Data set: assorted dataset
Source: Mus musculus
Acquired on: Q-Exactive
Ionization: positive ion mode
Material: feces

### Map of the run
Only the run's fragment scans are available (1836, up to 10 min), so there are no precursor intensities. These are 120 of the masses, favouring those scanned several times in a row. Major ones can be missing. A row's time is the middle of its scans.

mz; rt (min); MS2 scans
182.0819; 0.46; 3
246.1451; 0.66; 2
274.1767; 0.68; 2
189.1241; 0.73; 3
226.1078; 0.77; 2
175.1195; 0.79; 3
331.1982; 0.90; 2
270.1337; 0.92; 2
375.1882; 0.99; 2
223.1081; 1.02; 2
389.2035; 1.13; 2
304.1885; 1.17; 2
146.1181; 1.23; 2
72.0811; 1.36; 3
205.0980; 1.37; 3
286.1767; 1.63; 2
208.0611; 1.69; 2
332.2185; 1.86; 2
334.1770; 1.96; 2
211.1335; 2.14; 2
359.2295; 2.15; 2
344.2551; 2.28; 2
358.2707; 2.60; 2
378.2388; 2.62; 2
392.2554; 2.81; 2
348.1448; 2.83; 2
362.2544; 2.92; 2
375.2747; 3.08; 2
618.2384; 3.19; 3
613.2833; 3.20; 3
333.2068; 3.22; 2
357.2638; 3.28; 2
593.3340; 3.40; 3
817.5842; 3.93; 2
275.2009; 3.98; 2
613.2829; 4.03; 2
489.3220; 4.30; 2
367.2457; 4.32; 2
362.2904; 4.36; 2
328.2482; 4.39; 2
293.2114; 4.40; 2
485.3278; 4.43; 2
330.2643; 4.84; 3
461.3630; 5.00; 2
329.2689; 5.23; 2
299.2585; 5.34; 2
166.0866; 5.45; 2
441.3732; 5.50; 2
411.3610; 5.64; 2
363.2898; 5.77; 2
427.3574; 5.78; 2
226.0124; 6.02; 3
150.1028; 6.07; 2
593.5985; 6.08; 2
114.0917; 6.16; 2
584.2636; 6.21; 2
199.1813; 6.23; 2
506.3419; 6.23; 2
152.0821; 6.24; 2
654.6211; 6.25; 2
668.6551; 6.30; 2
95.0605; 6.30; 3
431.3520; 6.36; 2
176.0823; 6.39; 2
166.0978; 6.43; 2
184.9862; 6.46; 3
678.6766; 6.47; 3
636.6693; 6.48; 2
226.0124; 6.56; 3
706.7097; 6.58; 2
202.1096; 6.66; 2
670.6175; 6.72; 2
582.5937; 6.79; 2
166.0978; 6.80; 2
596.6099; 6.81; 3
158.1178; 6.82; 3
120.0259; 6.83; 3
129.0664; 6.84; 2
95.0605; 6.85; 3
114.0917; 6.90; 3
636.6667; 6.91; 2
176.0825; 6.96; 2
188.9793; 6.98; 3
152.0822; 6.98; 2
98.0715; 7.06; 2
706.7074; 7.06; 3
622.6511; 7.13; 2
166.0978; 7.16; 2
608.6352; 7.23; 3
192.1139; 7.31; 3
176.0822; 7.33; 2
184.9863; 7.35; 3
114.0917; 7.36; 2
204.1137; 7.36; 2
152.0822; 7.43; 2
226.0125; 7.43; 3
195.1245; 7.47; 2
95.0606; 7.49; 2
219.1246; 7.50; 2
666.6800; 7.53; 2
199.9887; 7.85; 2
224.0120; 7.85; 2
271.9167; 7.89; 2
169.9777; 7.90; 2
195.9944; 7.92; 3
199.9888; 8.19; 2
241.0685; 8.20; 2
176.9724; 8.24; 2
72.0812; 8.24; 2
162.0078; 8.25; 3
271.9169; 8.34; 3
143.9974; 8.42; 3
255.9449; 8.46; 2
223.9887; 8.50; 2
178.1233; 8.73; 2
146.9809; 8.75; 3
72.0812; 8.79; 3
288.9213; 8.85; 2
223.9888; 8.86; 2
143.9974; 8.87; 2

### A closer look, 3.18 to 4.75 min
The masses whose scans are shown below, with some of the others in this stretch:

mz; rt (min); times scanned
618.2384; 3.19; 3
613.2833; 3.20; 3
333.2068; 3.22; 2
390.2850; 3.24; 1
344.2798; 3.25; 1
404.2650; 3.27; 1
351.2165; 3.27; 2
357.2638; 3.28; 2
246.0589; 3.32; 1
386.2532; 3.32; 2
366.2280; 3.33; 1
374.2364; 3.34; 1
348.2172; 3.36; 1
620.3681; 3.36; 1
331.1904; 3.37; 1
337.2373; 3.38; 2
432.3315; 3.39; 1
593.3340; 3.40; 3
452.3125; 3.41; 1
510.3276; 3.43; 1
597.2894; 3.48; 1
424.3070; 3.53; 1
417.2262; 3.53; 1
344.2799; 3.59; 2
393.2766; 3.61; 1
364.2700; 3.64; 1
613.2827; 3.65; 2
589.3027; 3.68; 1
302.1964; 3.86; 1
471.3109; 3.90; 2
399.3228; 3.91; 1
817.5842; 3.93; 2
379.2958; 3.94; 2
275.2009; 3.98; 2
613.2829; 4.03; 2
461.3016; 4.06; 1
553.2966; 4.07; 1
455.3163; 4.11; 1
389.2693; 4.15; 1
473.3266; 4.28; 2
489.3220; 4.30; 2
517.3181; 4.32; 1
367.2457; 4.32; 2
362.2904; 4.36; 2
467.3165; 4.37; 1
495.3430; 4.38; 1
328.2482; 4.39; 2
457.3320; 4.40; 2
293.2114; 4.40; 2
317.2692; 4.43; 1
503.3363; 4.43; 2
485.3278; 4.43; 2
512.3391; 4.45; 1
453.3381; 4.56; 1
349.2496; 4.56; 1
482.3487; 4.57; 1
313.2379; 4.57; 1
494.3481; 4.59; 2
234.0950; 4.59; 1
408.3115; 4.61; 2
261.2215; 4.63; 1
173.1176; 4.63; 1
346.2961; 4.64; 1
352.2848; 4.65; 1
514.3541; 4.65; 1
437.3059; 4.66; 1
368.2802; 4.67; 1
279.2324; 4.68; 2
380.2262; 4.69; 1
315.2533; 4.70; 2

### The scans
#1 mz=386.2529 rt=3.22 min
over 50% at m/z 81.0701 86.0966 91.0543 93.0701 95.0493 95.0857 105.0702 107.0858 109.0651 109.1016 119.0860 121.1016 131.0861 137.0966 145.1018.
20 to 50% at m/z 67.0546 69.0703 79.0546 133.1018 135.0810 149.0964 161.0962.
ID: The ion is C20H36NO6+. (p = 0.99).
Annotated peaks: m/z 67.0546 C5H7+ | m/z 69.0703 C5H9+ | m/z 79.0546 C6H7+ | m/z 81.0701 C6H9+ | m/z 91.0543 C7H7+ | m/z 93.0701 C7H9+ | m/z 95.0493 C6H7O+ | m/z 95.0857 C7H11+ | m/z 105.0702 C8H9+ | m/z 107.0858 C8H11+ | m/z 109.0651 C7H9O+ | m/z 109.1016 C8H13+ | m/z 119.0860 C9H11+ | m/z 121.1016 C9H13+ | m/z 131.0861 C10H11+ | m/z 133.1018 C10H13+ | m/z 135.0810 C9H11O+ | m/z 137.0966 C9H13O+ | m/z 145.1018 C11H13+ | m/z 149.0964 C10H13O+ | m/z 161.0962 C11H13O+

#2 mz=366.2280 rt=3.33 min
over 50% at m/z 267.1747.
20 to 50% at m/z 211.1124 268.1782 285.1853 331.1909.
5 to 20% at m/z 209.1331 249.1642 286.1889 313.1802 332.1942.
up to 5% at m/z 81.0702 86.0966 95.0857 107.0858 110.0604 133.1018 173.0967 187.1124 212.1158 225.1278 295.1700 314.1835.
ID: Ion C20H32NO5+, likely [M+NH4]+ of C20H28O5; structure open. (p = 0.94).
Annotated peaks: m/z 81.0702 C6H9+ | m/z 95.0857 C7H11+ | m/z 173.0967 C12H13O+ | m/z 249.1642 C19H21+ | m/z 267.1747 C19H23O+ | m/z 285.1853 C19H25O2+ | m/z 313.1802 C20H25O3+ | m/z 331.1909 C20H27O4+

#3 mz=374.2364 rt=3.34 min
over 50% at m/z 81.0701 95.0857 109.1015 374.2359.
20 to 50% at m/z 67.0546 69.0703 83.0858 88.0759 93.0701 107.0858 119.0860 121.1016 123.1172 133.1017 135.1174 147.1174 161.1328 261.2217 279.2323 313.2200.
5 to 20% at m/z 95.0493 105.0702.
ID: Formula C19H35NO4S ([M+H]+), rings plus double bonds: 3. No structure assigned.
Annotated peaks: m/z 67.0546 C5H7+ | m/z 69.0703 C5H9+ | m/z 81.0701 C6H9+ | m/z 83.0858 C6H11+ | m/z 88.0759 C4H10NO+ | m/z 93.0701 C7H9+ | m/z 95.0493 C6H7O+ | m/z 95.0857 C7H11+ | m/z 105.0702 C8H9+ | m/z 107.0858 C8H11+ | m/z 109.1015 C8H13+ | m/z 119.0860 C9H11+ | m/z 121.1016 C9H13+ | m/z 123.1172 C9H15+ | m/z 133.1017 C10H13+ | m/z 135.1174 C10H15+ | m/z 147.1174 C11H15+ | m/z 161.1328 C12H17+ | m/z 261.2217 C18H29O+ | m/z 279.2323 C18H31O2+ | m/z 313.2200 C18H33O2S+ | m/z 374.2359 precursor

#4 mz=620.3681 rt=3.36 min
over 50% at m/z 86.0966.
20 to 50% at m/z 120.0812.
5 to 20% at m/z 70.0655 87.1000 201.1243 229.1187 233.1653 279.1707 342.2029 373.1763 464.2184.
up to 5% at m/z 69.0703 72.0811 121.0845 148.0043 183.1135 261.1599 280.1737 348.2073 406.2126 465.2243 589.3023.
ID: Ion C31H50N5O8+, likely [M+H]+ of C31H49N5O8; structure open. (p = 0.96). Class: Carboxylic acids and derivatives.
Annotated peaks: m/z 70.0655 C4H8N+ | m/z 86.0966 C5H12N+ | m/z 120.0812 C8H10N+ | m/z 183.1135 C9H15N2O2+ | m/z 201.1243 C9H17N2O3+ | m/z 229.1187 C10H17N2O4+ | m/z 233.1653 C14H21N2O+ | m/z 261.1599 C15H21N2O2+ | m/z 279.1707 C15H23N2O3+ | m/z 342.2029 C16H28N3O5+ | m/z 373.1763 C20H25N2O5+ | m/z 465.2243 C23H33N2O8+

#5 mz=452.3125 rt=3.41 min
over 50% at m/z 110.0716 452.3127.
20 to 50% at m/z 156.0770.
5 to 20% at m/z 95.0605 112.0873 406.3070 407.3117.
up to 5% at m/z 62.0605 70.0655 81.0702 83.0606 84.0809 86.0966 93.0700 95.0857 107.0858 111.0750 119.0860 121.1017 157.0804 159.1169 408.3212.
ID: Level 3: related to the [M+H-H2O]+ ion of His-CA, CC(CCC(=O)NC(Cc1c[nH]cn1)C(=O)O)C1CCC2C3C(O)CC4CC(O)CCC4(C)C3CC(O)C12C, with -C6H4 (-76.0313 Da). That gives C24H42N3O5+. The link is tentative.
Annotated peaks: m/z 81.0702 C6H9+ | m/z 83.0606 C4H7N2+ | m/z 93.0700 C7H9+ | m/z 95.0605 C5H7N2+ | m/z 95.0857 C7H11+ | m/z 107.0858 C8H11+ | m/z 110.0716 C5H8N3+ | m/z 112.0873 C5H10N3+ | m/z 119.0860 C9H11+ | m/z 121.1017 C9H13+ | m/z 156.0770 C6H10N3O2+ | m/z 159.1169 C12H15+ | m/z 452.3127 precursor

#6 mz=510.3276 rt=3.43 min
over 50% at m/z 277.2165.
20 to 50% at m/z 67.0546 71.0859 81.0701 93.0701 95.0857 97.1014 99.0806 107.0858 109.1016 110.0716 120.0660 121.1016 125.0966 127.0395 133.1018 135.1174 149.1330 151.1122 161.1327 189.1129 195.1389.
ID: The ion is C24H48NO10+. (p = 0.90).
Annotated peaks: m/z 67.0546 C5H7+ | m/z 71.0859 C5H11+ | m/z 81.0701 C6H9+ | m/z 93.0701 C7H9+ | m/z 95.0857 C7H11+ | m/z 97.1014 C7H13+ | m/z 99.0806 C6H11O+ | m/z 107.0858 C8H11+ | m/z 109.1016 C8H13+ | m/z 121.1016 C9H13+ | m/z 125.0966 C8H13O+ | m/z 127.0395 C6H7O3+ | m/z 133.1018 C10H13+ | m/z 135.1174 C10H15+ | m/z 149.1330 C11H17+ | m/z 151.1122 C10H15O+ | m/z 161.1327 C12H17+ | m/z 189.1129 C9H17O4+ | m/z 195.1389 C12H19O2+ | m/z 277.2165 C18H29O2+

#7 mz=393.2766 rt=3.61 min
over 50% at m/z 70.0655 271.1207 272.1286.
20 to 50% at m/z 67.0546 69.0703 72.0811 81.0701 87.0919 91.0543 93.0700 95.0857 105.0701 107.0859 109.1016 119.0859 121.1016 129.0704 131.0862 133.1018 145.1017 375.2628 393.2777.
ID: Small ions: 145.1017 C11H13+, 133.1018 C10H13+, 131.0862 C10H11+, 129.0704 C10H9+, 121.1016 C9H13+, 119.0859 C9H11+, 109.1016 C8H13+, 107.0859 C8H11+, 105.0701 C8H9+, 95.0857 C7H11+, 93.0700 C7H9+, 91.0543 C7H7+, 87.0919 C4H11N2+, 81.0701 C6H9+, 72.0811 C4H10N+, 70.0655 C4H8N+, 69.0703 C5H9+, 67.0546 C5H7+. Possible markers: 91.0543 (benzyl or tropylium), 70.0655 (proline immonium). Candidate ion formulas, none certain: C22H37N2O4+, score 0.15. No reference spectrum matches.

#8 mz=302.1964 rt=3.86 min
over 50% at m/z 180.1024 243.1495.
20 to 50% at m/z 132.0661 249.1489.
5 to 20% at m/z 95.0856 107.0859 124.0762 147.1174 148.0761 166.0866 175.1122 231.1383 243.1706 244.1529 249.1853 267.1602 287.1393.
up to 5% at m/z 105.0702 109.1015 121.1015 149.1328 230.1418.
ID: Mass differences fit H2O + NH3 to 267.1602. Small ions: 132.0661 C5H10NO3+, 124.0762 C7H10NO+, 107.0859 C8H11+, 95.0856 C7H11+. Formula: undetermined. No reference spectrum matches.

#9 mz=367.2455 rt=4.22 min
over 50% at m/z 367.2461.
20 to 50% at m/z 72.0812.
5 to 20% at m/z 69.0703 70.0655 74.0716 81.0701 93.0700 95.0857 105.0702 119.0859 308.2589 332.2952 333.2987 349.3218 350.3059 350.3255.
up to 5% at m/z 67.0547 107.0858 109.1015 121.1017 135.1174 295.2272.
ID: Small ions: 135.1174 C10H15+, 121.1017 C9H13+, 119.0859 C9H11+, 109.1015 C8H13+, 107.0858 C8H11+, 105.0702 C8H9+, 95.0857 C7H11+, 93.0700 C7H9+, 81.0701 C6H9+, 74.0716 C2H8N3+, 72.0812 C4H10N+, 70.0655 C4H8N+, 69.0703 C5H9+, 67.0547 C5H7+. Possible markers: 70.0655 (proline immonium). Formula: undetermined. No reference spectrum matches.

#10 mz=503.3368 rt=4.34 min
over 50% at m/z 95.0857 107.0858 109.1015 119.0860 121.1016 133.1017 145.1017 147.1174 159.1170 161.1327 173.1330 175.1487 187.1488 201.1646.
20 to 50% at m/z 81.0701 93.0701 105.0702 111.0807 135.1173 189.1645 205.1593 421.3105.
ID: C30H46O6, [M+H]+: ilexgeninA or an isomer (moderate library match). CC1CCC2(C(=O)O)CCC3(C)C(=CCC4C5(C)CCC(O)C(C)(C(=O)O)C5CCC43C)C2C1(C)O. Compound class: Lipids and lipid-like molecules > Prenol lipids.
Annotated peaks: m/z 81.0701 C6H9+ | m/z 93.0701 C7H9+ | m/z 95.0857 C7H11+ | m/z 105.0702 C8H9+ | m/z 107.0858 C8H11+ | m/z 109.1015 C8H13+ | m/z 119.0860 C9H11+ | m/z 121.1016 C9H13+ | m/z 133.1017 C10H13+ | m/z 135.1173 C10H15+ | m/z 145.1017 C11H13+ | m/z 147.1174 C11H15+ | m/z 159.1170 C12H15+ | m/z 161.1327 C12H17+ | m/z 173.1330 C13H17+ | m/z 175.1487 C13H19+ | m/z 187.1488 C14H19+ | m/z 189.1645 C14H21+ | m/z 201.1646 C15H21+ | m/z 421.3105 C29H41O2+

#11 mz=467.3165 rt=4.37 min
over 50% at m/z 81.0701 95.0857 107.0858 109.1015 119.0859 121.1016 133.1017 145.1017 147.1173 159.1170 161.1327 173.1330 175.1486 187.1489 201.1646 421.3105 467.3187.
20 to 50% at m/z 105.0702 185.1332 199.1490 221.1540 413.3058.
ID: Comes out with scan 10, and the two masses fit one molecule, C30H46O6, as [M+H]+ there and [M+H-2H2O]+ here. So this ion is probably C30H43O4+.
Annotated peaks: m/z 81.0701 C6H9+ | m/z 95.0857 C7H11+ | m/z 105.0702 C8H9+ | m/z 107.0858 C8H11+ | m/z 109.1015 C8H13+ | m/z 119.0859 C9H11+ | m/z 121.1016 C9H13+ | m/z 133.1017 C10H13+ | m/z 145.1017 C11H13+ | m/z 147.1173 C11H15+ | m/z 159.1170 C12H15+ | m/z 161.1327 C12H17+ | m/z 173.1330 C13H17+ | m/z 175.1486 C13H19+ | m/z 185.1332 C14H17+ | m/z 187.1489 C14H19+ | m/z 199.1490 C15H19+ | m/z 201.1646 C15H21+ | m/z 421.3105 C29H41O2+ | m/z 467.3187 precursor

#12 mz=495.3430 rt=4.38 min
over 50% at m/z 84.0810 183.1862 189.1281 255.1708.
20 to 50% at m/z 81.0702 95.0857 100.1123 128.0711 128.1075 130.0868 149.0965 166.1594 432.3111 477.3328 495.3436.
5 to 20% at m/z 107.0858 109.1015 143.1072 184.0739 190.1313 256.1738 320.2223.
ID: C27H47N2O6+ fits the precursor's mass; [M+H]+ of C27H46N2O6. Structure not assigned.
Annotated peaks: m/z 81.0702 C6H9+ | m/z 84.0810 C5H10N+ | m/z 95.0857 C7H11+ | m/z 100.1123 C6H14N+ | m/z 107.0858 C8H11+ | m/z 109.1015 C8H13+ | m/z 128.0711 C6H10NO2+ | m/z 128.1075 C7H14NO+ | m/z 130.0868 C6H12NO2+ | m/z 143.1072 C8H15O2+ | m/z 149.0965 C10H13O+ | m/z 166.1594 C11H20N+ | m/z 183.1862 C11H23N2+ | m/z 189.1281 C13H17O+ | m/z 255.1708 C13H23N2O3+ | m/z 320.2223 C19H30NO3+ | m/z 432.3111 C26H42NO4+ | m/z 477.3328 C27H45N2O5+ | m/z 495.3436 precursor

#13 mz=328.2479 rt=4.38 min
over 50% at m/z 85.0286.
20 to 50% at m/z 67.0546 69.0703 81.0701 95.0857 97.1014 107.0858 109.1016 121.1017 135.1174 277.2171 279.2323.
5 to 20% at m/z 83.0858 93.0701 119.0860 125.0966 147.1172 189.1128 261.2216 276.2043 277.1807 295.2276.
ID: Tentative composition C18H34NO4+. Another ion of the same compound would help confirm this. (p = 0.85).
Annotated peaks: m/z 67.0546 C5H7+ | m/z 69.0703 C5H9+ | m/z 81.0701 C6H9+ | m/z 83.0858 C6H11+ | m/z 85.0286 C4H5O2+ | m/z 93.0701 C7H9+ | m/z 95.0857 C7H11+ | m/z 97.1014 C7H13+ | m/z 107.0858 C8H11+ | m/z 109.1016 C8H13+ | m/z 119.0860 C9H11+ | m/z 121.1017 C9H13+ | m/z 125.0966 C8H13O+ | m/z 135.1174 C10H15+ | m/z 147.1172 C11H15+ | m/z 189.1128 C9H17O4+

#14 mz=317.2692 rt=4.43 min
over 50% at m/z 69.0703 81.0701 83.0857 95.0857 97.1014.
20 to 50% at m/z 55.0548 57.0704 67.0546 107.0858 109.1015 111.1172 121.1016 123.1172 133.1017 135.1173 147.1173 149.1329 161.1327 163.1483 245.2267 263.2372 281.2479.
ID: Ion C18H37O4+, likely [M+H]+ of C18H36O4; structure open. (p = 0.97). Class: Fatty Acyls.
Annotated peaks: m/z 55.0548 C4H7+ | m/z 57.0704 C4H9+ | m/z 67.0546 C5H7+ | m/z 69.0703 C5H9+ | m/z 81.0701 C6H9+ | m/z 83.0857 C6H11+ | m/z 95.0857 C7H11+ | m/z 97.1014 C7H13+ | m/z 107.0858 C8H11+ | m/z 109.1015 C8H13+ | m/z 111.1172 C8H15+ | m/z 121.1016 C9H13+ | m/z 123.1172 C9H15+ | m/z 133.1017 C10H13+ | m/z 135.1173 C10H15+ | m/z 147.1173 C11H15+ | m/z 149.1329 C11H17+ | m/z 161.1327 C12H17+ | m/z 163.1483 C12H19+ | m/z 245.2267 C18H29+ | m/z 263.2372 C18H31O+ | m/z 281.2479 C18H33O2+

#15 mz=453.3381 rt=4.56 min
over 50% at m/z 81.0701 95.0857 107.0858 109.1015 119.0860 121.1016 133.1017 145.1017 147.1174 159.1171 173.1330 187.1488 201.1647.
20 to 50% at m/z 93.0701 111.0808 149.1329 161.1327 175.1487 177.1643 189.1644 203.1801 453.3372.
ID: The ion is C30H45O3+. (p = 1.00).
Annotated peaks: m/z 81.0701 C6H9+ | m/z 93.0701 C7H9+ | m/z 95.0857 C7H11+ | m/z 107.0858 C8H11+ | m/z 109.1015 C8H13+ | m/z 111.0808 C7H11O+ | m/z 119.0860 C9H11+ | m/z 121.1016 C9H13+ | m/z 133.1017 C10H13+ | m/z 145.1017 C11H13+ | m/z 147.1174 C11H15+ | m/z 149.1329 C11H17+ | m/z 159.1171 C12H15+ | m/z 161.1327 C12H17+ | m/z 173.1330 C13H17+ | m/z 175.1487 C13H19+ | m/z 177.1643 C13H21+ | m/z 187.1488 C14H19+ | m/z 189.1644 C14H21+ | m/z 201.1647 C15H21+ | m/z 203.1801 C15H23+ | m/z 453.3372 precursor

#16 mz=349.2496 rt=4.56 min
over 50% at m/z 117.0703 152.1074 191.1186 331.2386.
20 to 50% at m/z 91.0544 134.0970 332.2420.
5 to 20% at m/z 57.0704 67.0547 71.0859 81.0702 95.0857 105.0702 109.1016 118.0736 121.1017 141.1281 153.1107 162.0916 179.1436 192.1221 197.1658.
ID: Ion C20H33N2O3+, likely [M+H]+ of C20H32N2O3; structure open. (p = 0.80).
Annotated peaks: m/z 57.0704 C4H9+ | m/z 67.0547 C5H7+ | m/z 71.0859 C5H11+ | m/z 81.0702 C6H9+ | m/z 91.0544 C7H7+ | m/z 95.0857 C7H11+ | m/z 105.0702 C8H9+ | m/z 109.1016 C8H13+ | m/z 117.0703 C9H9+ | m/z 121.1017 C9H13+ | m/z 134.0970 C9H12N+ | m/z 141.1281 C9H17O+ | m/z 152.1074 C9H14NO+ | m/z 162.0916 C10H12NO+ | m/z 179.1436 C12H19O+ | m/z 191.1186 C11H15N2O+ | m/z 197.1658 C11H21N2O+ | m/z 331.2386 C20H31N2O2+
Chance of each structure for C20H32N2O3 [M+H]+: CCCCCCCCC(=O)NCC(=O)NC(CO)Cc1ccccc1 (in silico) 15% | something else 85%

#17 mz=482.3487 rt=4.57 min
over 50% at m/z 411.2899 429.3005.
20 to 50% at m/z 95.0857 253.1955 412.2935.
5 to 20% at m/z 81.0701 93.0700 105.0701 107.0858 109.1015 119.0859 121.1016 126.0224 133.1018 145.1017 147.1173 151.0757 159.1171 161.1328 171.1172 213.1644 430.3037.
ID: Ion C27H48NO6+, likely [M+NH4]+ of C27H44O6; structure open. (p = 0.97). Class: Steroids and steroid derivatives.
Annotated peaks: m/z 81.0701 C6H9+ | m/z 93.0700 C7H9+ | m/z 95.0857 C7H11+ | m/z 105.0701 C8H9+ | m/z 107.0858 C8H11+ | m/z 109.1015 C8H13+ | m/z 119.0859 C9H11+ | m/z 121.1016 C9H13+ | m/z 133.1018 C10H13+ | m/z 145.1017 C11H13+ | m/z 147.1173 C11H15+ | m/z 151.0757 C9H11O2+ | m/z 159.1171 C12H15+ | m/z 161.1328 C12H17+ | m/z 171.1172 C13H15+ | m/z 213.1644 C16H21+ | m/z 253.1955 C19H25+ | m/z 411.2899 C27H39O3+ | m/z 429.3005 C27H41O4+

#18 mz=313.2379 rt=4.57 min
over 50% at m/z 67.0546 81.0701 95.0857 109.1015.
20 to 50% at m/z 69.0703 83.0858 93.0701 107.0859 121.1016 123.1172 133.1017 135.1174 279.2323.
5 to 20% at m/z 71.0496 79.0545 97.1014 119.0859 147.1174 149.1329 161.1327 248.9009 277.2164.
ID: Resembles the [M+H]+ spectrum of FA 18:1;O2 (m/z 315.2530); the precursor differs by -H2. That gives C18H32O4 ([M+H]+). Likely change: two fewer hydrogens (one more ring or double bond). Treat the relationship as a lead only.
Annotated peaks: m/z 67.0546 C5H7+ | m/z 69.0703 C5H9+ | m/z 71.0496 C4H7O+ | m/z 79.0545 C6H7+ | m/z 81.0701 C6H9+ | m/z 83.0858 C6H11+ | m/z 93.0701 C7H9+ | m/z 95.0857 C7H11+ | m/z 97.1014 C7H13+ | m/z 107.0859 C8H11+ | m/z 109.1015 C8H13+ | m/z 119.0859 C9H11+ | m/z 121.1016 C9H13+ | m/z 123.1172 C9H15+ | m/z 133.1017 C10H13+ | m/z 135.1174 C10H15+ | m/z 147.1174 C11H15+ | m/z 149.1329 C11H17+ | m/z 277.2164 C18H29O2+

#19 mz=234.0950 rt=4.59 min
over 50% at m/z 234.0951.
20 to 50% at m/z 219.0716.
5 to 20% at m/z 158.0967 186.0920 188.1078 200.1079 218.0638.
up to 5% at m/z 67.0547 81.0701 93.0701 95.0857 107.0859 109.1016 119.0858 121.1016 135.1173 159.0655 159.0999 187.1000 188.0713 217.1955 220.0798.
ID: The ion is C13H16NOS+. (p = 0.95).
Annotated peaks: m/z 67.0547 C5H7+ | m/z 81.0701 C6H9+ | m/z 93.0701 C7H9+ | m/z 95.0857 C7H11+ | m/z 107.0859 C8H11+ | m/z 109.1016 C8H13+ | m/z 119.0858 C9H11+ | m/z 121.1016 C9H13+ | m/z 135.1173 C10H15+ | m/z 158.0967 C11H12N+ | m/z 186.0920 C12H12NO+ | m/z 188.1078 C12H14NO+ | m/z 200.1079 C13H14NO+ | m/z 218.0638 C12H12NOS+ | m/z 219.0716 C12H13NOS+• | m/z 220.0798 C12H14NOS+ | m/z 234.0951 precursor

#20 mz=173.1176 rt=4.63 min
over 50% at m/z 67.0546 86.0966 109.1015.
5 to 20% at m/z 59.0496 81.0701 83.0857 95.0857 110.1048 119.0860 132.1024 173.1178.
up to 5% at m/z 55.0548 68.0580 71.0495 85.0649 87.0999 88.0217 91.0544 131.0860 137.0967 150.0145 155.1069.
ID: Mass differences fit CH2O2 + H2O to 109.1015. Small ions: 132.1024 C6H14NO2+, 109.1015 C8H13+, 95.0857 C7H11+, 83.0857 C6H11+, 81.0701 C6H9+, 67.0546 C5H7+, 59.0496 C3H7O+. Formula: undetermined. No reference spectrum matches.

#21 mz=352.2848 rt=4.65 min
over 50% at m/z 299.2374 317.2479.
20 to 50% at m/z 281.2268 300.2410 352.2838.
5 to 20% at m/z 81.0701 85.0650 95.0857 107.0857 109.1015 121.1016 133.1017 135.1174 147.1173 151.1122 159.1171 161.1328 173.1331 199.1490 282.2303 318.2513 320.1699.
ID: Ion C21H38NO3+, likely [M+NH4]+ of C21H34O3; structure open. (p = 0.92). Class: Steroids and steroid derivatives.
Annotated peaks: m/z 81.0701 C6H9+ | m/z 85.0650 C5H9O+ | m/z 95.0857 C7H11+ | m/z 107.0857 C8H11+ | m/z 109.1015 C8H13+ | m/z 121.1016 C9H13+ | m/z 133.1017 C10H13+ | m/z 135.1174 C10H15+ | m/z 147.1173 C11H15+ | m/z 151.1122 C10H15O+ | m/z 159.1171 C12H15+ | m/z 161.1328 C12H17+ | m/z 173.1331 C13H17+ | m/z 281.2268 C21H29+ | m/z 299.2374 C21H31O+ | m/z 317.2479 C21H33O2+ | m/z 352.2838 precursor
Chance of each structure for C21H34O3 [M+NH4]+: 5alpha-pregnan-3alpha,11beta-diol-20-one, CC(=O)C1CCC2C3CCC4CC(O)CCC4(C)C3C(O)CC12C 14% | CC(=O)C1CCC2C3CC(O)C4CC(O)CCC4(C)C3CCC12C 10% | 3alpha,12alpha-Dihydroxy-5beta-pregnan-20-one, CC(=O)C1CCC2C3CCC4CC(O)CCC4(C)C3CC(O)C12C 4% | CC(=O)C1(O)CCC2C3CCC4CC(O)CCC4(C)C3CCC21C 4% | something else 68%

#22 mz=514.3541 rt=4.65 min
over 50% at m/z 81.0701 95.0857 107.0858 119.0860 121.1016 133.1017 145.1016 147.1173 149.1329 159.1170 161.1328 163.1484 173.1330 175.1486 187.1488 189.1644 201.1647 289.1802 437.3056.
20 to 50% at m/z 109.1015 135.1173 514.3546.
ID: The ion is C31H48NO5+. Another ion of the same compound would help confirm this. (p = 0.93).
Annotated peaks: m/z 81.0701 C6H9+ | m/z 95.0857 C7H11+ | m/z 107.0858 C8H11+ | m/z 109.1015 C8H13+ | m/z 119.0860 C9H11+ | m/z 121.1016 C9H13+ | m/z 133.1017 C10H13+ | m/z 135.1173 C10H15+ | m/z 145.1016 C11H13+ | m/z 147.1173 C11H15+ | m/z 149.1329 C11H17+ | m/z 159.1170 C12H15+ | m/z 161.1328 C12H17+ | m/z 163.1484 C12H19+ | m/z 173.1330 C13H17+ | m/z 175.1486 C13H19+ | m/z 187.1488 C14H19+ | m/z 189.1644 C14H21+ | m/z 201.1647 C15H21+ | m/z 289.1802 C18H25O3+ | m/z 437.3056 C29H41O3+ | m/z 514.3546 precursor

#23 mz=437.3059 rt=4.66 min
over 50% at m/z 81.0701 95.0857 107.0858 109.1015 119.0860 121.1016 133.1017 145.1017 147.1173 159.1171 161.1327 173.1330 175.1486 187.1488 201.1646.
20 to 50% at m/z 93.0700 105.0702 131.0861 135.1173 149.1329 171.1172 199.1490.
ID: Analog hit: enoxolone | CC1(C(=O)O)CCC2(C)CCC3(C)C(=CC(=O)C4C5(C)CCC(O)C(C)(C)C5CCC43C)C2C1 | [M+H-H2O]+ | delta -16.0313 | -CH4. That gives C29H41O3+. The link is tentative.
Annotated peaks: m/z 81.0701 C6H9+ | m/z 93.0700 C7H9+ | m/z 95.0857 C7H11+ | m/z 105.0702 C8H9+ | m/z 107.0858 C8H11+ | m/z 109.1015 C8H13+ | m/z 119.0860 C9H11+ | m/z 121.1016 C9H13+ | m/z 131.0861 C10H11+ | m/z 133.1017 C10H13+ | m/z 135.1173 C10H15+ | m/z 145.1017 C11H13+ | m/z 147.1173 C11H15+ | m/z 149.1329 C11H17+ | m/z 159.1171 C12H15+ | m/z 161.1327 C12H17+ | m/z 171.1172 C13H15+ | m/z 173.1330 C13H17+ | m/z 175.1486 C13H19+ | m/z 187.1488 C14H19+ | m/z 199.1490 C15H19+ | m/z 201.1646 C15H21+

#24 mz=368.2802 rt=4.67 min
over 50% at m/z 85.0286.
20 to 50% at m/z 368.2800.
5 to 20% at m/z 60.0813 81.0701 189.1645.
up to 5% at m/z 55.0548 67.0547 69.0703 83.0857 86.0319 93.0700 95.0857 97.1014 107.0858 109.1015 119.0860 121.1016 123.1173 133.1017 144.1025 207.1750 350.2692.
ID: CAR 14:2, C21H37NO4, [M+H]+; acylcarnitine by its class-specific fragments.
Annotated peaks: m/z 60.0813 C3H10N+ | m/z 81.0701 C6H9+ | m/z 85.0286 C4H5O2+ | m/z 95.0857 C7H11+ | m/z 109.1015 C8H13+ | m/z 123.1173 C9H15+ | m/z 189.1645 C14H21+ | m/z 368.2800 precursor

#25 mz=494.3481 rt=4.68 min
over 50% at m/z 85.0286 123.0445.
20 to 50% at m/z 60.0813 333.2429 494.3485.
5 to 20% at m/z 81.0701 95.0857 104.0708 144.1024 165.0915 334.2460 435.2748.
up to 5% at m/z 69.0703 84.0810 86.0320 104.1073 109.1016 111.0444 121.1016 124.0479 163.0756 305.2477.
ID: CAR 21:4;O2, C28H47NO6, [M+H]+; acylcarnitine by its class-specific fragments.
Annotated peaks: m/z 60.0813 C3H10N+ | m/z 81.0701 C6H9+ | m/z 85.0286 C4H5O2+ | m/z 95.0857 C7H11+ | m/z 104.0708 C4H10NO2+ | m/z 109.1016 C8H13+ | m/z 123.0445 C7H7O2+ | m/z 144.1024 C7H14NO2+ | m/z 165.0915 C10H13O2+ | m/z 333.2429 C21H33O3+ | m/z 435.2748 C25H39O6+ | m/z 494.3485 precursor

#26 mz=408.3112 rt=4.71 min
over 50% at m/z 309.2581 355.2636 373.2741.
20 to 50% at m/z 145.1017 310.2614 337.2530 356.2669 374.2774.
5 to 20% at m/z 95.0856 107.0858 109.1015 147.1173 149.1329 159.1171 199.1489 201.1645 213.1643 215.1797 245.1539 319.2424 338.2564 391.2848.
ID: Formula C24H38O4, ion [M+NH4]+. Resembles 12-Ketolithocholic acid (CC(CCC(=O)O)C1CCC2C3CCC4CC(O)CCC4(C)C3CC(=O)C12C) but not peak for peak; possibly an isomer. Class: Steroids and steroid derivatives.
Annotated peaks: m/z 95.0856 C7H11+ | m/z 107.0858 C8H11+ | m/z 109.1015 C8H13+ | m/z 145.1017 C11H13+ | m/z 147.1173 C11H15+ | m/z 149.1329 C11H17+ | m/z 159.1171 C12H15+ | m/z 199.1489 C15H19+ | m/z 201.1645 C15H21+ | m/z 213.1643 C16H21+ | m/z 215.1797 C16H23+ | m/z 309.2581 C23H33+ | m/z 337.2530 C24H33O+ | m/z 355.2636 C24H35O2+ | m/z 373.2741 C24H37O3+ | m/z 391.2848 C24H39O4+

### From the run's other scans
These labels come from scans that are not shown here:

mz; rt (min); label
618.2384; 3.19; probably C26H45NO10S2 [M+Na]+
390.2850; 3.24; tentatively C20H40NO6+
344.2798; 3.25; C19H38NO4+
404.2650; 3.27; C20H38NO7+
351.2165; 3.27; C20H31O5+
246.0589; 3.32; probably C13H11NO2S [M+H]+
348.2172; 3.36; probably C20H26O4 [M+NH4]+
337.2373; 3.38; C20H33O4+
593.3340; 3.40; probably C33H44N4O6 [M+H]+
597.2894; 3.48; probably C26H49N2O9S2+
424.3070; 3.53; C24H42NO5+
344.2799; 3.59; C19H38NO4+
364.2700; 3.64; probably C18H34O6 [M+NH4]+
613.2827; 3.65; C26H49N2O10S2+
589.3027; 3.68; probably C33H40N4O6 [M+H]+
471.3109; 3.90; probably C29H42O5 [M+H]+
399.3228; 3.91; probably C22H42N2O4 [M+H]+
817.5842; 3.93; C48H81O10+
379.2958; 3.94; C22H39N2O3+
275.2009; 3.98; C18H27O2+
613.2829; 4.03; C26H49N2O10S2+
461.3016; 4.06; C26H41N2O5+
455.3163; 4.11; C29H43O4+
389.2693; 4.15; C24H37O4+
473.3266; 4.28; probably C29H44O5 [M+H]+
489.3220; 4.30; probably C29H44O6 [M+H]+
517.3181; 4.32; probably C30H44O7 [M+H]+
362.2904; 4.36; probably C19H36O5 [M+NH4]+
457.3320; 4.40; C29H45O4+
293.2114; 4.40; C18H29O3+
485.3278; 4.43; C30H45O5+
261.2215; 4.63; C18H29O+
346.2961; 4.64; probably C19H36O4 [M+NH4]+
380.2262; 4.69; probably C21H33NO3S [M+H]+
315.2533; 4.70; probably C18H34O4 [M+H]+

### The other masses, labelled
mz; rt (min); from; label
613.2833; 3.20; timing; probably [M+NH4]+ of the molecule that gives 618.2384 (C26H45NO10S2)
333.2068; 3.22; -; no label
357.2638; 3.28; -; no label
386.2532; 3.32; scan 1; C20H36NO6+
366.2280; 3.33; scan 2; probably C20H28O5 [M+NH4]+
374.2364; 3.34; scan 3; probably C19H35NO4S [M+H]+
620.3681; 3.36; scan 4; probably C31H49N5O8 [M+H]+
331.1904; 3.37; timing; probably [M+H-H2O]+ of the molecule that gives 366.2280 (C20H28O5)
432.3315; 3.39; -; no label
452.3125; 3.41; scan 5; C24H42N3O5+
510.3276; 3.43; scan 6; C24H48NO10+
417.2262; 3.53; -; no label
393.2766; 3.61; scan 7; no label
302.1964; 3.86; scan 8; no label
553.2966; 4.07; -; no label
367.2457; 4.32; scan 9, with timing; probably [M+Na]+ of the molecule that gives 362.2904 (C19H36O5)
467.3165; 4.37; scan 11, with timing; probably [M+H-2H2O]+ of the molecule that gives 503.3363 (tentatively ilexgeninA or an isomer)
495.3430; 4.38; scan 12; probably C27H46N2O6 [M+H]+
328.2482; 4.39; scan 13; tentatively C18H34NO4+
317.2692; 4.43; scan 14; probably C18H36O4 [M+H]+
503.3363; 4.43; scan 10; tentatively ilexgeninA or an isomer, C30H46O6 [M+H]+
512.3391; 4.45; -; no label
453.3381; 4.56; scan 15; C30H45O3+
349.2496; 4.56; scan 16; probably C20H32N2O3 [M+H]+
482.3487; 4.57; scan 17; probably C27H44O6 [M+NH4]+
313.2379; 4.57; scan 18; probably C18H32O4 [M+H]+
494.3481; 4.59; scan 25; CAR 21:4;O2, C28H47NO6 [M+H]+
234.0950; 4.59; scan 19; C13H16NOS+
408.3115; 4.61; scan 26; tentatively 12-Ketolithocholic acid or an isomer, C24H38O4 [M+NH4]+
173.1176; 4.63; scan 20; no label
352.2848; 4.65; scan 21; probably C21H34O3 [M+NH4]+
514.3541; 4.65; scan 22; probably C31H48NO5+
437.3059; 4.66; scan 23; C29H41O3+
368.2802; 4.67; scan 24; CAR 14:2, C21H37NO4 [M+H]+
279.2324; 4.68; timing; probably [M+H-2H2O]+ of the molecule that gives 315.2533 (C18H34O4)

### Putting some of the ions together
- At 3.19 min, 2 masses probably come from one molecule, C26H45NO10S2: 618.2384 [M+Na]+ and 613.2833 [M+NH4]+.
- At 3.33 min, 2 masses probably come from one molecule, C20H28O5: 366.2280 [M+NH4]+ and 331.1904 [M+H-H2O]+.
- At 4.36 min, 2 masses probably come from one molecule, C19H36O5: 362.2904 [M+NH4]+ and 367.2457 [M+Na]+.
- At 4.43 min, 2 masses probably come from one molecule, tentatively ilexgeninA or an isomer (C30H46O6): 503.3363 [M+H]+ and 467.3165 [M+H-2H2O]+.
- At 4.70 min, 2 masses probably come from one molecule, C18H34O4: 315.2533 [M+H]+ and 279.2324 [M+H-2H2O]+.